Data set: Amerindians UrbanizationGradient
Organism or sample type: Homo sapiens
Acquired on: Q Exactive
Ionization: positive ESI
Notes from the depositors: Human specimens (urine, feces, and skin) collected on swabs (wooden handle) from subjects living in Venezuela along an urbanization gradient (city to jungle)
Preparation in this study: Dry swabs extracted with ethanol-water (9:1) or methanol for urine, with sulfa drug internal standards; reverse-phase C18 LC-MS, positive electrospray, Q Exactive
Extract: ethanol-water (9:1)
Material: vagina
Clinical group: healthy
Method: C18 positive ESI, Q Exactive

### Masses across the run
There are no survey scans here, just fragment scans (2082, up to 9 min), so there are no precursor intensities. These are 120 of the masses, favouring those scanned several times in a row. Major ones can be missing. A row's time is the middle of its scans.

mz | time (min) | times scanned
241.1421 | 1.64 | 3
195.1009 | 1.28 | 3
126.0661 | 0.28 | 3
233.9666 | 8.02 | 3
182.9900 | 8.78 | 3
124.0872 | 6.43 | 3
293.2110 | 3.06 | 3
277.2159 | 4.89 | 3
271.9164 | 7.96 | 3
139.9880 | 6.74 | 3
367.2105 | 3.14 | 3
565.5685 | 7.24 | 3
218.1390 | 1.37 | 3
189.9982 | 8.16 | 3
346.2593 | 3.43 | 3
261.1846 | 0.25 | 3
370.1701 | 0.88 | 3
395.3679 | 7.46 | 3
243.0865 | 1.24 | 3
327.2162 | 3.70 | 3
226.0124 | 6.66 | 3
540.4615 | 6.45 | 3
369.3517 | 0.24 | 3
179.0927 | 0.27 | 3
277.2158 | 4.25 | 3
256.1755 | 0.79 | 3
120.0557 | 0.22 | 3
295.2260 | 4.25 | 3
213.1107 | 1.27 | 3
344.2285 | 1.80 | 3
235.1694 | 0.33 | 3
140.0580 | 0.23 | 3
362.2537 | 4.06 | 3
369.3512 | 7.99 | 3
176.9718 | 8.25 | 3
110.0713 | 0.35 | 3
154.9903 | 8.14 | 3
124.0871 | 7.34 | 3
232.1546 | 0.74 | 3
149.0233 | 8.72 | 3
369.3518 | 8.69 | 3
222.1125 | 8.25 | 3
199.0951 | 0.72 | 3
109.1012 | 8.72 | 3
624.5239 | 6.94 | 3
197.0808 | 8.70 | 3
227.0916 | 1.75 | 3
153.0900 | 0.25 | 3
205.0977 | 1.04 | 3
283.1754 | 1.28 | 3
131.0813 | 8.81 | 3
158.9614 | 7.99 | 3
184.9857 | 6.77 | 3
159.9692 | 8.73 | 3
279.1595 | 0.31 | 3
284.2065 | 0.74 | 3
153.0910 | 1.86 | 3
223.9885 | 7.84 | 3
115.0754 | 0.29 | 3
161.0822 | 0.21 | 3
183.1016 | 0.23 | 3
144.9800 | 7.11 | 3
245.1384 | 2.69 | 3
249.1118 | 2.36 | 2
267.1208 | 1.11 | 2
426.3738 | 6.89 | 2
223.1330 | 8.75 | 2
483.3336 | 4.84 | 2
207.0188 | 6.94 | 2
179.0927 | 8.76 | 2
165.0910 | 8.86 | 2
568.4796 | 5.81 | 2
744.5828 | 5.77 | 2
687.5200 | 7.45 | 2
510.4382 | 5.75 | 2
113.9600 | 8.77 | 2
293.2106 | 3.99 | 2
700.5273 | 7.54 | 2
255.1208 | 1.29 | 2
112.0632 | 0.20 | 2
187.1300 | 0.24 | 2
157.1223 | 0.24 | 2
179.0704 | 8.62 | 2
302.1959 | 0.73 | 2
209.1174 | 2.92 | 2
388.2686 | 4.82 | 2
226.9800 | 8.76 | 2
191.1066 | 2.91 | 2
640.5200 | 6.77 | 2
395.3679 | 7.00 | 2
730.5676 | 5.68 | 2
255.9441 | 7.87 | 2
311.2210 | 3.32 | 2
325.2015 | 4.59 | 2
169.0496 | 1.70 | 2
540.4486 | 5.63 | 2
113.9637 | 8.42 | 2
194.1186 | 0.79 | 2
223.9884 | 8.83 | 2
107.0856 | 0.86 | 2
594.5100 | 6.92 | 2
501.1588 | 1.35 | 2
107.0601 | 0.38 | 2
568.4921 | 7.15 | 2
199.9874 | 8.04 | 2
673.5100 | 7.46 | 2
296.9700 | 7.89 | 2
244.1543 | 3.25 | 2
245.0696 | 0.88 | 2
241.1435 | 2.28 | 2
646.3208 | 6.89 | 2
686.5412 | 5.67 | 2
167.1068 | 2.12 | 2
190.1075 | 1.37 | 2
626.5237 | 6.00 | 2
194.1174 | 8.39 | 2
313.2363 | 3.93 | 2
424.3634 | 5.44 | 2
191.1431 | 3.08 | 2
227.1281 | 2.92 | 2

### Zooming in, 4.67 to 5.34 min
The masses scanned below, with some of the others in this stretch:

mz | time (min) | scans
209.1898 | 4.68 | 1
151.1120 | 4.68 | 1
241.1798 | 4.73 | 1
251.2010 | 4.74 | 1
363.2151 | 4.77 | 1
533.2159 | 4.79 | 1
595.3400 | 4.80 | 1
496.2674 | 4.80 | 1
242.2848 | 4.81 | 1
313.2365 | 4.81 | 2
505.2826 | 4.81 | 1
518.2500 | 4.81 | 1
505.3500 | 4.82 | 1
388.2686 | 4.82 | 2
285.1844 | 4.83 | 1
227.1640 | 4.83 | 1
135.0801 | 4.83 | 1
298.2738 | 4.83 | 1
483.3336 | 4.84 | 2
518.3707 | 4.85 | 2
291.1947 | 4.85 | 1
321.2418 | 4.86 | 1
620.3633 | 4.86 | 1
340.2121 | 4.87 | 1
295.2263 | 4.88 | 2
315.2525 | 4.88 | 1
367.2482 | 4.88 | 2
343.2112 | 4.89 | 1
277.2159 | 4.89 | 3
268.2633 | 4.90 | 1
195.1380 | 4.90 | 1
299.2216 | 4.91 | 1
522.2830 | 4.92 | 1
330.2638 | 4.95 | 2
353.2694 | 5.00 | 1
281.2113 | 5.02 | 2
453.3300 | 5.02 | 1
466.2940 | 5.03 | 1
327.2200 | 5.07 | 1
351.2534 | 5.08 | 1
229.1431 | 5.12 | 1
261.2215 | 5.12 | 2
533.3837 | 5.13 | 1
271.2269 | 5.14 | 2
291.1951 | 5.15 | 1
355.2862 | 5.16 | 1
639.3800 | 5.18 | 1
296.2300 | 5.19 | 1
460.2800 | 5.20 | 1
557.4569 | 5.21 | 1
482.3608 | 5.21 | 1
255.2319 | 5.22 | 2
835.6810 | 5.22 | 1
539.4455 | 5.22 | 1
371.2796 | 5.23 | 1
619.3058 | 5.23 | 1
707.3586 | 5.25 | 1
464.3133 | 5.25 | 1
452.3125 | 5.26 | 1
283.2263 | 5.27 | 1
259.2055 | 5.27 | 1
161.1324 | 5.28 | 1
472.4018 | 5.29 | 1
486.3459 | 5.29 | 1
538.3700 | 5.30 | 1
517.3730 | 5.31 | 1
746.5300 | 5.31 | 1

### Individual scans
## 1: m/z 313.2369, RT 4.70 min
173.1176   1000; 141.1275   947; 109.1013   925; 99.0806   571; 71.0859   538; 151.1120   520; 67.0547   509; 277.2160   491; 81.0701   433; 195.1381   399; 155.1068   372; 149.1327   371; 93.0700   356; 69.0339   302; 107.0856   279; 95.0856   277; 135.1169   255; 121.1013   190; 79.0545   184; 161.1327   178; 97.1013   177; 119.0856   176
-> Composition C18H33O4+; not identified further. Estimated probability 1.00.
Peak formulas, by exact mass:
m/z 67.0547 C5H7+
m/z 69.0339 C4H5O+
m/z 71.0859 C5H11+
m/z 79.0545 C6H7+
m/z 81.0701 C6H9+
m/z 93.0700 C7H9+
m/z 95.0856 C7H11+
m/z 97.1013 C7H13+
m/z 99.0806 C6H11O+
m/z 107.0856 C8H11+
m/z 109.1013 C8H13+
m/z 119.0856 C9H11+
m/z 135.1169 C10H15+
m/z 141.1275 C9H17O+
m/z 149.1327 C11H17+
m/z 151.1120 C10H15O+
m/z 155.1068 C9H15O2+
m/z 161.1327 C12H17+
m/z 173.1176 C9H17O3+
m/z 195.1381 C12H19O2+
m/z 277.2160 C18H29O2+ (2 H2O lost)

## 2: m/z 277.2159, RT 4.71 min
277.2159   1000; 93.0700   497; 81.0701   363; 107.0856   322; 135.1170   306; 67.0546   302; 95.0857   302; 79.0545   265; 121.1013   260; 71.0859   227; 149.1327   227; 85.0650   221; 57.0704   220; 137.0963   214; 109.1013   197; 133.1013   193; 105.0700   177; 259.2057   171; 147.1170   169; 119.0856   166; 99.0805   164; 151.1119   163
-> Composition C18H29O2+; not identified further. Estimated probability 1.00.
Peak formulas, by exact mass:
m/z 57.0704 C4H9+
m/z 67.0546 C5H7+
m/z 71.0859 C5H11+
m/z 79.0545 C6H7+
m/z 81.0701 C6H9+
m/z 85.0650 C5H9O+
m/z 93.0700 C7H9+
m/z 95.0857 C7H11+
m/z 99.0805 C6H11O+
m/z 105.0700 C8H9+
m/z 107.0856 C8H11+
m/z 109.1013 C8H13+
m/z 119.0856 C9H11+
m/z 133.1013 C10H13+
m/z 135.1170 C10H15+
m/z 137.0963 C9H13O+
m/z 147.1170 C11H15+
m/z 149.1327 C11H17+
m/z 151.1119 C10H15O+
m/z 259.2057 C18H27O+ (H2O lost)
m/z 277.2159 C18H29O2+ precursor

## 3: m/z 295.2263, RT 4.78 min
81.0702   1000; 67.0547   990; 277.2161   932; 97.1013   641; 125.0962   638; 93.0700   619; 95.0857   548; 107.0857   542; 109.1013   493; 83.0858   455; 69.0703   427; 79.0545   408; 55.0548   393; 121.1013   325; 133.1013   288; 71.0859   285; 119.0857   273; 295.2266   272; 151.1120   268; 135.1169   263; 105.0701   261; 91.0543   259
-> Composition C18H31O3+; not identified further. Estimated probability 1.00.
Peak formulas, by exact mass:
m/z 55.0548 C4H7+
m/z 67.0547 C5H7+
m/z 69.0703 C5H9+
m/z 71.0859 C5H11+
m/z 79.0545 C6H7+
m/z 81.0702 C6H9+
m/z 83.0858 C6H11+
m/z 91.0543 C7H7+
m/z 93.0700 C7H9+
m/z 95.0857 C7H11+
m/z 97.1013 C7H13+
m/z 105.0701 C8H9+
m/z 107.0857 C8H11+
m/z 109.1013 C8H13+
m/z 119.0857 C9H11+
m/z 125.0962 C8H13O+
m/z 133.1013 C10H13+
m/z 135.1169 C10H15+
m/z 151.1120 C10H15O+
m/z 277.2161 C18H29O2+ (H2O lost)
m/z 295.2266 C18H31O3+ precursor

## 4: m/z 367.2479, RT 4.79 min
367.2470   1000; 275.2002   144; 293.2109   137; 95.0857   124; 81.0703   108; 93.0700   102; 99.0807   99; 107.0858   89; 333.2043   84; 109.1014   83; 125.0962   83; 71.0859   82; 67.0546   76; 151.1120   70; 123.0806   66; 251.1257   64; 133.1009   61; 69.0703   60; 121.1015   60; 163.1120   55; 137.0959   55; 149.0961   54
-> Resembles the [M+H-H2O]+ spectrum of FA 18:2;O3 (m/z 311.2217); the precursor differs by +C3H4O. Ion formula C21H35O5+. The formula is firmer than the structure.
Peak formulas, by exact mass:
m/z 67.0546 C5H7+
m/z 69.0703 C5H9+
m/z 81.0703 C6H9+
m/z 93.0700 C7H9+
m/z 95.0857 C7H11+
m/z 107.0858 C8H11+
m/z 109.1014 C8H13+
m/z 123.0806 C8H11O+
m/z 125.0962 C8H13O+
m/z 133.1009 C10H13+
m/z 137.0959 C9H13O+
m/z 149.0961 C10H13O+
m/z 151.1120 C10H15O+
m/z 163.1120 C11H15O+
m/z 275.2002 C18H27O2+ (C3H8O3 lost)
m/z 293.2109 C18H29O3+ (C3H6O2 lost)
m/z 367.2470 C21H35O5+ precursor

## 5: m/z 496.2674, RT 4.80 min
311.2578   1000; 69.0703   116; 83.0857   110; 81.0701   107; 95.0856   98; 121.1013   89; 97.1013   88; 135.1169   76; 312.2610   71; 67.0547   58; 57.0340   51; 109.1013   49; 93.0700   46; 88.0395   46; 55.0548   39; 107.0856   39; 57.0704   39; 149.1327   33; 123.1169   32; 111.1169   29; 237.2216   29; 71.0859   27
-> Composition C22H43NO9P+; not identified further. Estimated probability 1.00. Likely class: Glycerophospholipids.
Peak formulas, by exact mass:
m/z 57.0340 C3H5O+
m/z 67.0547 C5H7+
m/z 69.0703 C5H9+
m/z 81.0701 C6H9+
m/z 83.0857 C6H11+
m/z 88.0395 C3H6NO2+
m/z 93.0700 C7H9+
m/z 95.0856 C7H11+
m/z 97.1013 C7H13+
m/z 109.1013 C8H13+
m/z 135.1169 C10H15+
m/z 311.2578 C19H35O3+

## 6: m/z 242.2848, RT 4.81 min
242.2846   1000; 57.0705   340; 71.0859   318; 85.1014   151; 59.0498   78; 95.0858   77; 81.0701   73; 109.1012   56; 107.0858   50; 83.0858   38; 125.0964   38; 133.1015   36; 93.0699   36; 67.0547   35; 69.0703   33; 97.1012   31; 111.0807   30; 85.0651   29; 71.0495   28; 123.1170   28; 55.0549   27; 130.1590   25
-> Composition C16H36N+; not identified further. Estimated probability 1.00.
Peak formulas, by exact mass:
m/z 55.0549 C4H7+
m/z 57.0705 C4H9+
m/z 69.0703 C5H9+
m/z 71.0859 C5H11+
m/z 83.0858 C6H11+
m/z 85.1014 C6H13+
m/z 97.1012 C7H13+
m/z 130.1590 C8H20N+
m/z 242.2846 C16H36N+ precursor

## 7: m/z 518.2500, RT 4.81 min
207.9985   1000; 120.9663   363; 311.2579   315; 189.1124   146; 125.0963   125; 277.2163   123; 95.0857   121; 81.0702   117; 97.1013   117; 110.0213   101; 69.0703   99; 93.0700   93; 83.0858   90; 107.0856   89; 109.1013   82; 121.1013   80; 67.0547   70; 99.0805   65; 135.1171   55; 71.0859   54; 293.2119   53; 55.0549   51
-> Tentatively the lipid LPS 16:1 (C22H42NO9P, [M+Na]+). Estimated probability 0.55.
Peak formulas, by exact mass:
m/z 55.0549 C4H7+
m/z 67.0547 C5H7+
m/z 69.0703 C5H9+
m/z 71.0859 C5H11+
m/z 81.0702 C6H9+
m/z 83.0858 C6H11+
m/z 93.0700 C7H9+
m/z 95.0857 C7H11+
m/z 97.1013 C7H13+
m/z 99.0805 C6H11O+
m/z 107.0856 C8H11+
m/z 109.1013 C8H13+
m/z 110.0213 C3H5NNaO2+
m/z 125.0963 C8H13O+
m/z 135.1171 C10H15+
m/z 189.1124 C9H17O4+
m/z 207.9985 C3H8NNaO6P+
m/z 277.2163 C18H29O2+
m/z 293.2119 C18H29O3+
m/z 311.2579 C19H35O3+

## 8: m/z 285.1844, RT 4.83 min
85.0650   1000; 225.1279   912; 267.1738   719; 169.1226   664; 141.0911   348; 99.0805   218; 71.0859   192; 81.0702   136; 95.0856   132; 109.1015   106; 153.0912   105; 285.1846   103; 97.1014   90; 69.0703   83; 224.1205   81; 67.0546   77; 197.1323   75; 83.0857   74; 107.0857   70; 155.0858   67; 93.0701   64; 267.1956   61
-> Best ion formula, uncertain: C19H25O2+. Possibly formed in the source. Estimated probability 0.79.
Peak formulas, by exact mass:
m/z 67.0546 C5H7+
m/z 69.0703 C5H9+
m/z 71.0859 C5H11+
m/z 81.0702 C6H9+
m/z 83.0857 C6H11+
m/z 85.0650 C5H9O+
m/z 93.0701 C7H9+
m/z 95.0856 C7H11+
m/z 97.1014 C7H13+
m/z 99.0805 C6H11O+
m/z 107.0857 C8H11+
m/z 109.1015 C8H13+
m/z 141.0911 C8H13O2+
m/z 153.0912 C9H13O2+
m/z 155.0858 C12H11+
m/z 169.1226 C10H17O2+
m/z 197.1323 C15H17+ (C4H8O2 lost)
m/z 225.1279 C16H17O+ (C3H8O lost)
m/z 267.1738 C19H23O+ (H2O lost)
m/z 285.1846 C19H25O2+ precursor

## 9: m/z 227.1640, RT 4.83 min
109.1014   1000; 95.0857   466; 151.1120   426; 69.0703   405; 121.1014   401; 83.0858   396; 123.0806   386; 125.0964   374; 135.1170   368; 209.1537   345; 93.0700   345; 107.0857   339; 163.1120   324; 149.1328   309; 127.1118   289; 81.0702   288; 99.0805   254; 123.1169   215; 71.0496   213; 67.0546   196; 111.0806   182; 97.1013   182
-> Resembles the [M+H]+ spectrum of Walleminone (C=C1CC(O)C(O)C(C)C(=O)CC2C1CC2(C)C, m/z 253.1798); the precursor differs by -C2H2. Ion C13H23O3+, neutral C13H22O3. The formula is firmer than the structure.
Peak formulas, by exact mass:
m/z 67.0546 C5H7+
m/z 69.0703 C5H9+
m/z 71.0496 C4H7O+
m/z 81.0702 C6H9+
m/z 83.0858 C6H11+
m/z 93.0700 C7H9+
m/z 95.0857 C7H11+
m/z 97.1013 C7H13+
m/z 99.0805 C6H11O+
m/z 107.0857 C8H11+
m/z 109.1014 C8H13+
m/z 111.0806 C7H11O+
m/z 123.0806 C8H11O+
m/z 123.1169 C9H15+
m/z 125.0964 C8H13O+
m/z 135.1170 C10H15+ (C3H8O3 lost)
m/z 149.1328 C11H17+ (C2H6O3 lost)
m/z 151.1120 C10H15O+ (C3H8O2 lost)
m/z 163.1120 C11H15O+
m/z 209.1537 C13H21O2+ (H2O lost)

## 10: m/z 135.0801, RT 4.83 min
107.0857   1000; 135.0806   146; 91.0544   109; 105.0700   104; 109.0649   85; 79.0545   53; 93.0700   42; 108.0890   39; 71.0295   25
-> Composition C9H11O+; not identified further. Estimated probability 1.00. Likely class: Benzene and substituted derivatives.
Peak formulas, by exact mass:
m/z 79.0545 C6H7+ (C3H4O lost)
m/z 91.0544 C7H7+ (C2H4O lost)
m/z 93.0700 C7H9+ (C2H2O lost)
m/z 105.0700 C8H9+ (CH2O lost)
m/z 107.0857 C8H11+ (CO lost)
m/z 109.0649 C7H9O+ (C2H2 lost)
m/z 135.0806 C9H11O+ precursor

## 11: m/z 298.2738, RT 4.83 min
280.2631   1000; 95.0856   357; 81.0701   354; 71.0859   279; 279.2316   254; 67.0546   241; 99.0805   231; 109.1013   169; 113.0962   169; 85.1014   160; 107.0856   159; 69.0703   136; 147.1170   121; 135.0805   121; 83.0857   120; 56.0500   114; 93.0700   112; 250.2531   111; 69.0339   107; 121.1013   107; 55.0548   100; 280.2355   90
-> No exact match. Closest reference: SPB 17:1;O2 ([M+H]+ 286.2741), shifted by +12.0000 (+C). That gives C18H35NO2 ([M+H]+). The scaffold is a hypothesis.
Peak formulas, by exact mass:
m/z 55.0548 C4H7+
m/z 56.0500 C3H6N+
m/z 67.0546 C5H7+
m/z 69.0339 C4H5O+
m/z 69.0703 C5H9+
m/z 71.0859 C5H11+
m/z 81.0701 C6H9+
m/z 83.0857 C6H11+
m/z 85.1014 C6H13+
m/z 93.0700 C7H9+
m/z 95.0856 C7H11+
m/z 107.0856 C8H11+
m/z 109.1013 C8H13+
m/z 147.1170 C11H15+
m/z 250.2531 C17H32N+ (CH4O2 lost)
m/z 280.2631 C18H34NO+ (H2O lost)

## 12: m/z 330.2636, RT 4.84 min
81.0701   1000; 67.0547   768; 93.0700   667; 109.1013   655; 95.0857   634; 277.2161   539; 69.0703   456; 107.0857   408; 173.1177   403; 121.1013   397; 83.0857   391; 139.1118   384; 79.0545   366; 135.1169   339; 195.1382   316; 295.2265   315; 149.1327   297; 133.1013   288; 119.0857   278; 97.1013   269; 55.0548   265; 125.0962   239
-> C18H36NO4+; most likely C18H32O4 as [M+NH4]+. No structure assigned. Estimated probability 0.99.
Peak formulas, by exact mass:
m/z 55.0548 C4H7+
m/z 67.0547 C5H7+
m/z 69.0703 C5H9+
m/z 79.0545 C6H7+
m/z 81.0701 C6H9+
m/z 83.0857 C6H11+
m/z 93.0700 C7H9+
m/z 95.0857 C7H11+
m/z 97.1013 C7H13+
m/z 107.0857 C8H11+
m/z 109.1013 C8H13+
m/z 119.0857 C9H11+
m/z 125.0962 C8H13O+
m/z 133.1013 C10H13+
m/z 135.1169 C10H15+
m/z 139.1118 C9H15O+
m/z 149.1327 C11H17+
m/z 173.1177 C9H17O3+
m/z 277.2161 C18H29O2+ (2 H2O + NH3 lost)
m/z 295.2265 C18H31O3+ (H2O + NH3 lost)

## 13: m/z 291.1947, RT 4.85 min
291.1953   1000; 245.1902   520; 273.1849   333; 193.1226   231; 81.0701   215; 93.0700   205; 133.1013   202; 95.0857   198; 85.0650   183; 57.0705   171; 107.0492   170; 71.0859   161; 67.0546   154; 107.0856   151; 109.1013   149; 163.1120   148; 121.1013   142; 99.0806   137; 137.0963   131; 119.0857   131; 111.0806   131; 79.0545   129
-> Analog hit: FA 18:4 | [M+H]+ | delta +13.9793 | +O -H2. Ion C18H27O3+, neutral C18H26O3. The scaffold is a hypothesis.
Peak formulas, by exact mass:
m/z 57.0705 C4H9+
m/z 67.0546 C5H7+
m/z 71.0859 C5H11+
m/z 79.0545 C6H7+
m/z 81.0701 C6H9+
m/z 85.0650 C5H9O+
m/z 93.0700 C7H9+
m/z 95.0857 C7H11+
m/z 99.0806 C6H11O+
m/z 107.0492 C7H7O+
m/z 107.0856 C8H11+
m/z 109.1013 C8H13+
m/z 111.0806 C7H11O+
m/z 119.0857 C9H11+
m/z 133.1013 C10H13+
m/z 137.0963 C9H13O+
m/z 163.1120 C11H15O+
m/z 193.1226 C12H17O2+ (C6H10O lost)
m/z 273.1849 C18H25O2+ (H2O lost)
m/z 291.1953 C18H27O3+ precursor

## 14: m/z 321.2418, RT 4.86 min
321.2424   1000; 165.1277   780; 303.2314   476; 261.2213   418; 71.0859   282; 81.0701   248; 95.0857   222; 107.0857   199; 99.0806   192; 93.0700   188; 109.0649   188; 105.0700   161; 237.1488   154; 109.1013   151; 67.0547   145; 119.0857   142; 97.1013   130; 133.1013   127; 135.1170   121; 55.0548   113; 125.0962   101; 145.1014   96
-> Composition C20H33O3+; not identified further. Estimated probability 1.00.
Peak formulas, by exact mass:
m/z 55.0548 C4H7+
m/z 67.0547 C5H7+
m/z 71.0859 C5H11+
m/z 81.0701 C6H9+
m/z 93.0700 C7H9+
m/z 95.0857 C7H11+
m/z 97.1013 C7H13+
m/z 99.0806 C6H11O+
m/z 105.0700 C8H9+
m/z 107.0857 C8H11+
m/z 109.0649 C7H9O+
m/z 109.1013 C8H13+
m/z 119.0857 C9H11+
m/z 125.0962 C8H13O+
m/z 133.1013 C10H13+
m/z 135.1170 C10H15+
m/z 145.1014 C11H13+
m/z 165.1277 C11H17O+
m/z 237.1488 C14H21O3+ (C6H12 lost)
m/z 261.2213 C18H29O+ (C2H4O2 lost)
m/z 303.2314 C20H31O2+ (H2O lost)
m/z 321.2424 C20H33O3+ precursor

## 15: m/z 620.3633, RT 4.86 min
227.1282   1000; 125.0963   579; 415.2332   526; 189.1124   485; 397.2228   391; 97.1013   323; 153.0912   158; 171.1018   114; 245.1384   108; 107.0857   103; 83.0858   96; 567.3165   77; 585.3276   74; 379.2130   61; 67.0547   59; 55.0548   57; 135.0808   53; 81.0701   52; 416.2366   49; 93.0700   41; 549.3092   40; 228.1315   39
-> Best ion formula, uncertain: C30H54NO12+.
Peak formulas, by exact mass:
m/z 55.0548 C4H7+
m/z 67.0547 C5H7+
m/z 81.0701 C6H9+
m/z 83.0858 C6H11+
m/z 93.0700 C7H9+
m/z 97.1013 C7H13+
m/z 107.0857 C8H11+
m/z 125.0963 C8H13O+
m/z 135.0808 C9H11O+
m/z 153.0912 C9H13O2+
m/z 171.1018 C9H15O3+
m/z 189.1124 C9H17O4+
m/z 227.1282 C12H19O4+
m/z 245.1384 C12H21O5+
m/z 397.2228 C21H33O7+
m/z 415.2332 C21H35O8+
m/z 567.3165 C30H47O10+ (2 H2O + NH3 lost)
m/z 585.3276 C30H49O11+ (H2O + NH3 lost)

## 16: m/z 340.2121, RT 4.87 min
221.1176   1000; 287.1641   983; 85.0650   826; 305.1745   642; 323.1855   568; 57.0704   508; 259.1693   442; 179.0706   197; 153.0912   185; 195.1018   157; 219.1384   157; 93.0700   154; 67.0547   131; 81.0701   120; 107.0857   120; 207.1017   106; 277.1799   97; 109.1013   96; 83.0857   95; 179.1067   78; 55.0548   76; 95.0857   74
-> C18H30NO5+; most likely C18H26O5 as [M+NH4]+. No structure assigned. Estimated probability 0.98.
Peak formulas, by exact mass:
m/z 55.0548 C4H7+
m/z 57.0704 C4H9+
m/z 67.0547 C5H7+
m/z 81.0701 C6H9+
m/z 83.0857 C6H11+
m/z 85.0650 C5H9O+
m/z 93.0700 C7H9+
m/z 95.0857 C7H11+
m/z 107.0857 C8H11+
m/z 109.1013 C8H13+
m/z 153.0912 C9H13O2+
m/z 179.0706 C10H11O3+
m/z 179.1067 C11H15O2+
m/z 195.1018 C11H15O3+
m/z 207.1017 C12H15O3+
m/z 219.1384 C14H19O2+
m/z 221.1176 C13H17O3+
m/z 259.1693 C17H23O2+
m/z 277.1799 C17H25O3+ (CH5NO2 lost)
m/z 287.1641 C18H23O3+ (2 H2O + NH3 lost)
m/z 305.1745 C18H25O4+ (H2O + NH3 lost)
m/z 323.1855 C18H27O5+ (NH3 lost)

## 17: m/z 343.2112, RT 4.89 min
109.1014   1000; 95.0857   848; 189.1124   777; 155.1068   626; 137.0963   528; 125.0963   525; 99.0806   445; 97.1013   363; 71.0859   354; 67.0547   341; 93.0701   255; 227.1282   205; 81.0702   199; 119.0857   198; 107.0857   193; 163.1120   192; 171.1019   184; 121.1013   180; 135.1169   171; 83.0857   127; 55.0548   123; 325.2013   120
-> Composition C18H31O6+; not identified further. Estimated probability 0.96.
Peak formulas, by exact mass:
m/z 55.0548 C4H7+
m/z 67.0547 C5H7+
m/z 71.0859 C5H11+
m/z 81.0702 C6H9+
m/z 83.0857 C6H11+
m/z 93.0701 C7H9+
m/z 95.0857 C7H11+
m/z 97.1013 C7H13+
m/z 99.0806 C6H11O+
m/z 107.0857 C8H11+
m/z 109.1014 C8H13+
m/z 119.0857 C9H11+
m/z 125.0963 C8H13O+
m/z 135.1169 C10H15+
m/z 137.0963 C9H13O+
m/z 155.1068 C9H15O2+
m/z 163.1120 C11H15O+
m/z 171.1019 C9H15O3+
m/z 189.1124 C9H17O4+
m/z 227.1282 C12H19O4+
m/z 325.2013 C18H29O5+ (H2O lost)

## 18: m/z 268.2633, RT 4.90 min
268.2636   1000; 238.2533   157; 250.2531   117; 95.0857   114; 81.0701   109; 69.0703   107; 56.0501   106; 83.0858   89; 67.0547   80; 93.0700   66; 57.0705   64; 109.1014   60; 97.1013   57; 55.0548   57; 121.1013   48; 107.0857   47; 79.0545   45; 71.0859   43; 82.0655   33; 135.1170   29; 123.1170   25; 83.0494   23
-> Composition C17H34NO+; not identified further. Estimated probability 1.00.
Peak formulas, by exact mass:
m/z 55.0548 C4H7+
m/z 56.0501 C3H6N+
m/z 57.0705 C4H9+
m/z 67.0547 C5H7+
m/z 69.0703 C5H9+
m/z 71.0859 C5H11+
m/z 79.0545 C6H7+
m/z 81.0701 C6H9+
m/z 82.0655 C5H8N+
m/z 83.0494 C5H7O+
m/z 83.0858 C6H11+
m/z 93.0700 C7H9+
m/z 95.0857 C7H11+
m/z 97.1013 C7H13+
m/z 107.0857 C8H11+
m/z 109.1014 C8H13+
m/z 123.1170 C9H15+
m/z 135.1170 C10H15+
m/z 238.2533 C16H32N+ (CH2O lost)
m/z 250.2531 C17H32N+ (H2O lost)
m/z 268.2636 C17H34NO+ precursor

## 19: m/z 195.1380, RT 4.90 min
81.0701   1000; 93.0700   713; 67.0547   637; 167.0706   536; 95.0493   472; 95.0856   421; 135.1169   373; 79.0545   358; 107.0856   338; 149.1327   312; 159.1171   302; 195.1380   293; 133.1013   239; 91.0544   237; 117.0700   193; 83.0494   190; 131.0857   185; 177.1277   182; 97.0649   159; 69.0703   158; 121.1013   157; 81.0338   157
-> Composition C12H19O2+; not identified further. Estimated probability 1.00.
Peak formulas, by exact mass:
m/z 67.0547 C5H7+
m/z 69.0703 C5H9+
m/z 79.0545 C6H7+
m/z 81.0338 C5H5O+
m/z 81.0701 C6H9+
m/z 83.0494 C5H7O+
m/z 91.0544 C7H7+
m/z 93.0700 C7H9+
m/z 95.0493 C6H7O+
m/z 95.0856 C7H11+
m/z 97.0649 C6H9O+ (C6H10O lost)
m/z 107.0856 C8H11+ (C4H8O2 lost)
m/z 117.0700 C9H9+
m/z 131.0857 C10H11+
m/z 133.1013 C10H13+ (C2H6O2 lost)
m/z 135.1169 C10H15+ (C2H4O2 lost)
m/z 149.1327 C11H17+ (CH2O2 lost)
m/z 159.1171 C12H15+ (2 H2O lost)
m/z 177.1277 C12H17O+ (H2O lost)
m/z 195.1380 C12H19O2+ precursor

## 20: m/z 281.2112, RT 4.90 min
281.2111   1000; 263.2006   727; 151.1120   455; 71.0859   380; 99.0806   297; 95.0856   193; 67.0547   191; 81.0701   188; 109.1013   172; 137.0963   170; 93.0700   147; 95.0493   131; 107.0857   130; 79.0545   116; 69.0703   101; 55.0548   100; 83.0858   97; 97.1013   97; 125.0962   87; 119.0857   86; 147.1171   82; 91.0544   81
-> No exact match. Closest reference: FA 18:3;O2 ([M+H-H2O]+ 293.2111), shifted by -12.0000 (-C). Ion formula C17H29O3+. The link is tentative.
Peak formulas, by exact mass:
m/z 55.0548 C4H7+
m/z 67.0547 C5H7+
m/z 69.0703 C5H9+
m/z 71.0859 C5H11+
m/z 79.0545 C6H7+
m/z 81.0701 C6H9+
m/z 83.0858 C6H11+
m/z 91.0544 C7H7+
m/z 93.0700 C7H9+
m/z 95.0493 C6H7O+
m/z 95.0856 C7H11+
m/z 97.1013 C7H13+
m/z 99.0806 C6H11O+
m/z 107.0857 C8H11+
m/z 109.1013 C8H13+
m/z 119.0857 C9H11+
m/z 125.0962 C8H13O+
m/z 137.0963 C9H13O+
m/z 147.1171 C11H15+
m/z 151.1120 C10H15O+
m/z 263.2006 C17H27O2+ (H2O lost)
m/z 281.2111 C17H29O3+ precursor

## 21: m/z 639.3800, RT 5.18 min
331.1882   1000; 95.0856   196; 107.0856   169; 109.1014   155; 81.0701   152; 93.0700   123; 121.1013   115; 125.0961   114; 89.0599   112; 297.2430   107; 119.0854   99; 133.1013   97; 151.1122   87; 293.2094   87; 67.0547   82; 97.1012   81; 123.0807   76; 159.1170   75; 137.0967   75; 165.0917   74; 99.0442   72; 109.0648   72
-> By mass alone: 165.0917 C10H13O2+, 159.1170 C12H15+, 151.1122 C10H15O+, 137.0967 C9H13O+, 133.1013 C10H13+, 123.0807 C8H11O+, 119.0854 C9H11+, 109.1014 C8H13+, 107.0856 C8H11+, 99.0442 C5H7O2+, 97.1012 C7H13+, 95.0856 C7H11+, 93.0700 C7H9+, 89.0599 C4H9O2+, 81.0701 C6H9+, 67.0547 C5H7+. Formula: undetermined. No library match.

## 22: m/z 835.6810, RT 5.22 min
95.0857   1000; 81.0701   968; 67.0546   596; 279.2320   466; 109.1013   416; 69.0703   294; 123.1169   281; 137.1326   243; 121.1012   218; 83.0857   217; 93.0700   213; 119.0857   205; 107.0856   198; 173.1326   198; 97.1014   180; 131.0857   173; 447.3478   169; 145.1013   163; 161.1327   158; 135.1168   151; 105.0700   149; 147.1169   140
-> By mass alone: 173.1326 C13H17+, 161.1327 C12H17+, 147.1169 C11H15+, 145.1013 C11H13+, 137.1326 C10H17+, 135.1168 C10H15+, 131.0857 C10H11+, 123.1169 C9H15+, 119.0857 C9H11+, 109.1013 C8H13+, 107.0856 C8H11+, 105.0700 C8H9+, 97.1014 C7H13+, 95.0857 C7H11+, 93.0700 C7H9+, 83.0857 C6H11+, 81.0701 C6H9+, 69.0703 C5H9+, 67.0546 C5H7+. Formula: undetermined. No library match.

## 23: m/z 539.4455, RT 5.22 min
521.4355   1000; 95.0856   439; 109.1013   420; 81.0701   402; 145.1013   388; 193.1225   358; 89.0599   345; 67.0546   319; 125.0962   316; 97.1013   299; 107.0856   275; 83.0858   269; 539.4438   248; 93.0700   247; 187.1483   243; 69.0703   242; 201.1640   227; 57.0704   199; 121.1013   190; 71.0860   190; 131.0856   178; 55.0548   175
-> Best ion formula, uncertain: C36H59O3+. Estimated probability 0.78.
Peak formulas, by exact mass:
m/z 55.0548 C4H7+
m/z 57.0704 C4H9+
m/z 67.0546 C5H7+
m/z 69.0703 C5H9+
m/z 71.0860 C5H11+
m/z 81.0701 C6H9+
m/z 83.0858 C6H11+
m/z 93.0700 C7H9+
m/z 95.0856 C7H11+
m/z 97.1013 C7H13+
m/z 107.0856 C8H11+
m/z 109.1013 C8H13+
m/z 125.0962 C8H13O+
m/z 131.0856 C10H11+
m/z 145.1013 C11H13+
m/z 187.1483 C14H19+
m/z 193.1225 C12H17O2+
m/z 201.1640 C15H21+
m/z 521.4355 C36H57O2+ (H2O lost)
m/z 539.4438 C36H59O3+ precursor

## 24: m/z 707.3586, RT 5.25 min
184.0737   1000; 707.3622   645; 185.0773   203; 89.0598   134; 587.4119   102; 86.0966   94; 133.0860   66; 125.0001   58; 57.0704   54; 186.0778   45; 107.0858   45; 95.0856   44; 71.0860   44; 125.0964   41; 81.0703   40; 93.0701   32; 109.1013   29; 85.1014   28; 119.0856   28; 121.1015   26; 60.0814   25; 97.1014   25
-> By mass alone: 89.0598 C4H9O2+, 86.0966 C5H12N+, 57.0704 C4H9+. Formula: undetermined. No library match.

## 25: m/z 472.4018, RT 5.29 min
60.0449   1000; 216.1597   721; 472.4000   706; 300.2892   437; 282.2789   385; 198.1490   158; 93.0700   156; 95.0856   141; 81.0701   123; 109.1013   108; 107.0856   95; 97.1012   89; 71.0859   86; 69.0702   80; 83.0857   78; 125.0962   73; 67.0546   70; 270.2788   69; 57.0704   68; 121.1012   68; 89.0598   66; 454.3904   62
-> Tentatively the lipid Cer 27:1;O4 (C27H53NO5, [M+H]+). Estimated probability 0.67.
Peak formulas, by exact mass:
m/z 57.0704 C4H9+
m/z 60.0449 C2H6NO+
m/z 67.0546 C5H7+
m/z 69.0702 C5H9+
m/z 71.0859 C5H11+
m/z 81.0701 C6H9+
m/z 83.0857 C6H11+
m/z 93.0700 C7H9+
m/z 95.0856 C7H11+
m/z 97.1012 C7H13+
m/z 107.0856 C8H11+
m/z 109.1013 C8H13+
m/z 125.0962 C8H13O+
m/z 198.1490 C11H20NO2+
m/z 216.1597 C11H22NO3+
m/z 270.2788 C17H36NO+
m/z 282.2789 C18H36NO+
m/z 300.2892 C18H38NO2+
m/z 454.3904 C27H52NO4+ (H2O lost)
m/z 472.4000 C27H54NO5+ precursor

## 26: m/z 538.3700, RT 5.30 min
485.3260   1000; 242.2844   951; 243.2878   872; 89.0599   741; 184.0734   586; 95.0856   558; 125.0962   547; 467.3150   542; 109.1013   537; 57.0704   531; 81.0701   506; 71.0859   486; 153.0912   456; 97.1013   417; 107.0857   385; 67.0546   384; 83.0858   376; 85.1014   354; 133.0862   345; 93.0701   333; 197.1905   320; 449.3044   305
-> By mass alone: 133.0862 C6H13O3+, 125.0962 C8H13O+, 109.1013 C8H13+, 107.0857 C8H11+, 97.1013 C7H13+, 95.0856 C7H11+, 93.0701 C7H9+, 89.0599 C4H9O2+, 85.1014 C6H13+, 83.0858 C6H11+, 81.0701 C6H9+, 71.0859 C5H11+, 67.0546 C5H7+, 57.0704 C4H9+. Formula: undetermined. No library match.

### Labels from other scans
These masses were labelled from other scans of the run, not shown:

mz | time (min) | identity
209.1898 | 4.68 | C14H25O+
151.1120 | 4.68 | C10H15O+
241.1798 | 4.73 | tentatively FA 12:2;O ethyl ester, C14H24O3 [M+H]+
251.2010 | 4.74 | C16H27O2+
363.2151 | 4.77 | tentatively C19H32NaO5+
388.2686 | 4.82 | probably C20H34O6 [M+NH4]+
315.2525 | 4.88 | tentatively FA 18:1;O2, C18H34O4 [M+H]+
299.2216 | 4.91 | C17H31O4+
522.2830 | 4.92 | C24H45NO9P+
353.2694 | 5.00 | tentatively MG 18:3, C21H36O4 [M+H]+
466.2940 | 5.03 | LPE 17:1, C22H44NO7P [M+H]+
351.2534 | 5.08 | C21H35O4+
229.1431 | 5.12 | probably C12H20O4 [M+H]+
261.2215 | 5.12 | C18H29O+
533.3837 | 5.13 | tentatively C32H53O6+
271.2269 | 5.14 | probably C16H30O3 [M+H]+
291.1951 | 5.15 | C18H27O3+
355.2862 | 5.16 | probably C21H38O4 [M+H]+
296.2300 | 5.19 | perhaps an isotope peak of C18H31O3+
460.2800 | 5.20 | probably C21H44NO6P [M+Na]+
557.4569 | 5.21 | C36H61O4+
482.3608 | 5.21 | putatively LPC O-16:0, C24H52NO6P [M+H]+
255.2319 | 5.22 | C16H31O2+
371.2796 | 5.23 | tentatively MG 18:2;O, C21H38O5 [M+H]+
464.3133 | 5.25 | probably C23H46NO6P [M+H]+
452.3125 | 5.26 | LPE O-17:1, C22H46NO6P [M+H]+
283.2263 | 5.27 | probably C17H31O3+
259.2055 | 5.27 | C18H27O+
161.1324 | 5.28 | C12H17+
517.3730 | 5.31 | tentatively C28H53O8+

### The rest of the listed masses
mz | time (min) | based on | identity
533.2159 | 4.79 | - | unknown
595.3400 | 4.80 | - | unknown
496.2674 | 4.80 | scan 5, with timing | probably [M+H]+ of the molecule that gives 518.2500 (tentatively LPS 16:1)
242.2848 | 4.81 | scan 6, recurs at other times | C16H36N+ (perhaps background, or a peak's tail)
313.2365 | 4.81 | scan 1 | C18H33O4+
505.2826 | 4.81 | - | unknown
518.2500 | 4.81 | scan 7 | tentatively LPS 16:1, C22H42NO9P [M+Na]+
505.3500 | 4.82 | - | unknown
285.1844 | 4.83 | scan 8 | tentatively C19H25O2+
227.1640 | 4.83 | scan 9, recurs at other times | probably C13H22O3 [M+H]+ (perhaps background, or a peak's tail)
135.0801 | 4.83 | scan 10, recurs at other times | C9H11O+ (perhaps background, or a peak's tail)
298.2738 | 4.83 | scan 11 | probably C18H35NO2 [M+H]+
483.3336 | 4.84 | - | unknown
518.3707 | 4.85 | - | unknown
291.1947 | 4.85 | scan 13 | probably C18H26O3 [M+H]+
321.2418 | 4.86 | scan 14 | C20H33O3+
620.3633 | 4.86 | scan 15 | tentatively C30H54NO12+
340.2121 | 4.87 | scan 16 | probably C18H26O5 [M+NH4]+
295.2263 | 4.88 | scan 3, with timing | probably [M+H-H2O]+ of the molecule that gives 330.2638 (C18H32O4)
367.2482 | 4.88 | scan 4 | C21H35O5+
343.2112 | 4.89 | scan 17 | C18H31O6+
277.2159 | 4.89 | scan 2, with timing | probably [M+H-2H2O]+ of the molecule that gives 330.2638 (C18H32O4)
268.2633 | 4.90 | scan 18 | C17H34NO+
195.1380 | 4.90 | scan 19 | C12H19O2+
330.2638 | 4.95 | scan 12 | probably C18H32O4 [M+NH4]+
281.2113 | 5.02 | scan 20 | C17H29O3+
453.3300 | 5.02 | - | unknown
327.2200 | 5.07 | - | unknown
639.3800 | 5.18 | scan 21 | unknown
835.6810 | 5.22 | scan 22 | unknown
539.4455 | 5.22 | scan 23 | tentatively C36H59O3+
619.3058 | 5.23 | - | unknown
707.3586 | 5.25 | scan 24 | unknown
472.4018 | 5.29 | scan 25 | tentatively Cer 27:1;O4, C27H53NO5 [M+H]+
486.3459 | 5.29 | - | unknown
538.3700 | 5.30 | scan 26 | unknown
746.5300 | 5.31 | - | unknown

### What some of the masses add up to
- At 4.81 min, 2 masses probably come from one molecule, tentatively LPS 16:1 (C22H42NO9P): 518.2500 [M+Na]+ and 496.2674 [M+H]+.
- At 4.95 min, 3 masses probably come from one molecule, C18H32O4: 330.2638 [M+NH4]+, 295.2263 [M+H-H2O]+ and 277.2159 [M+H-2H2O]+.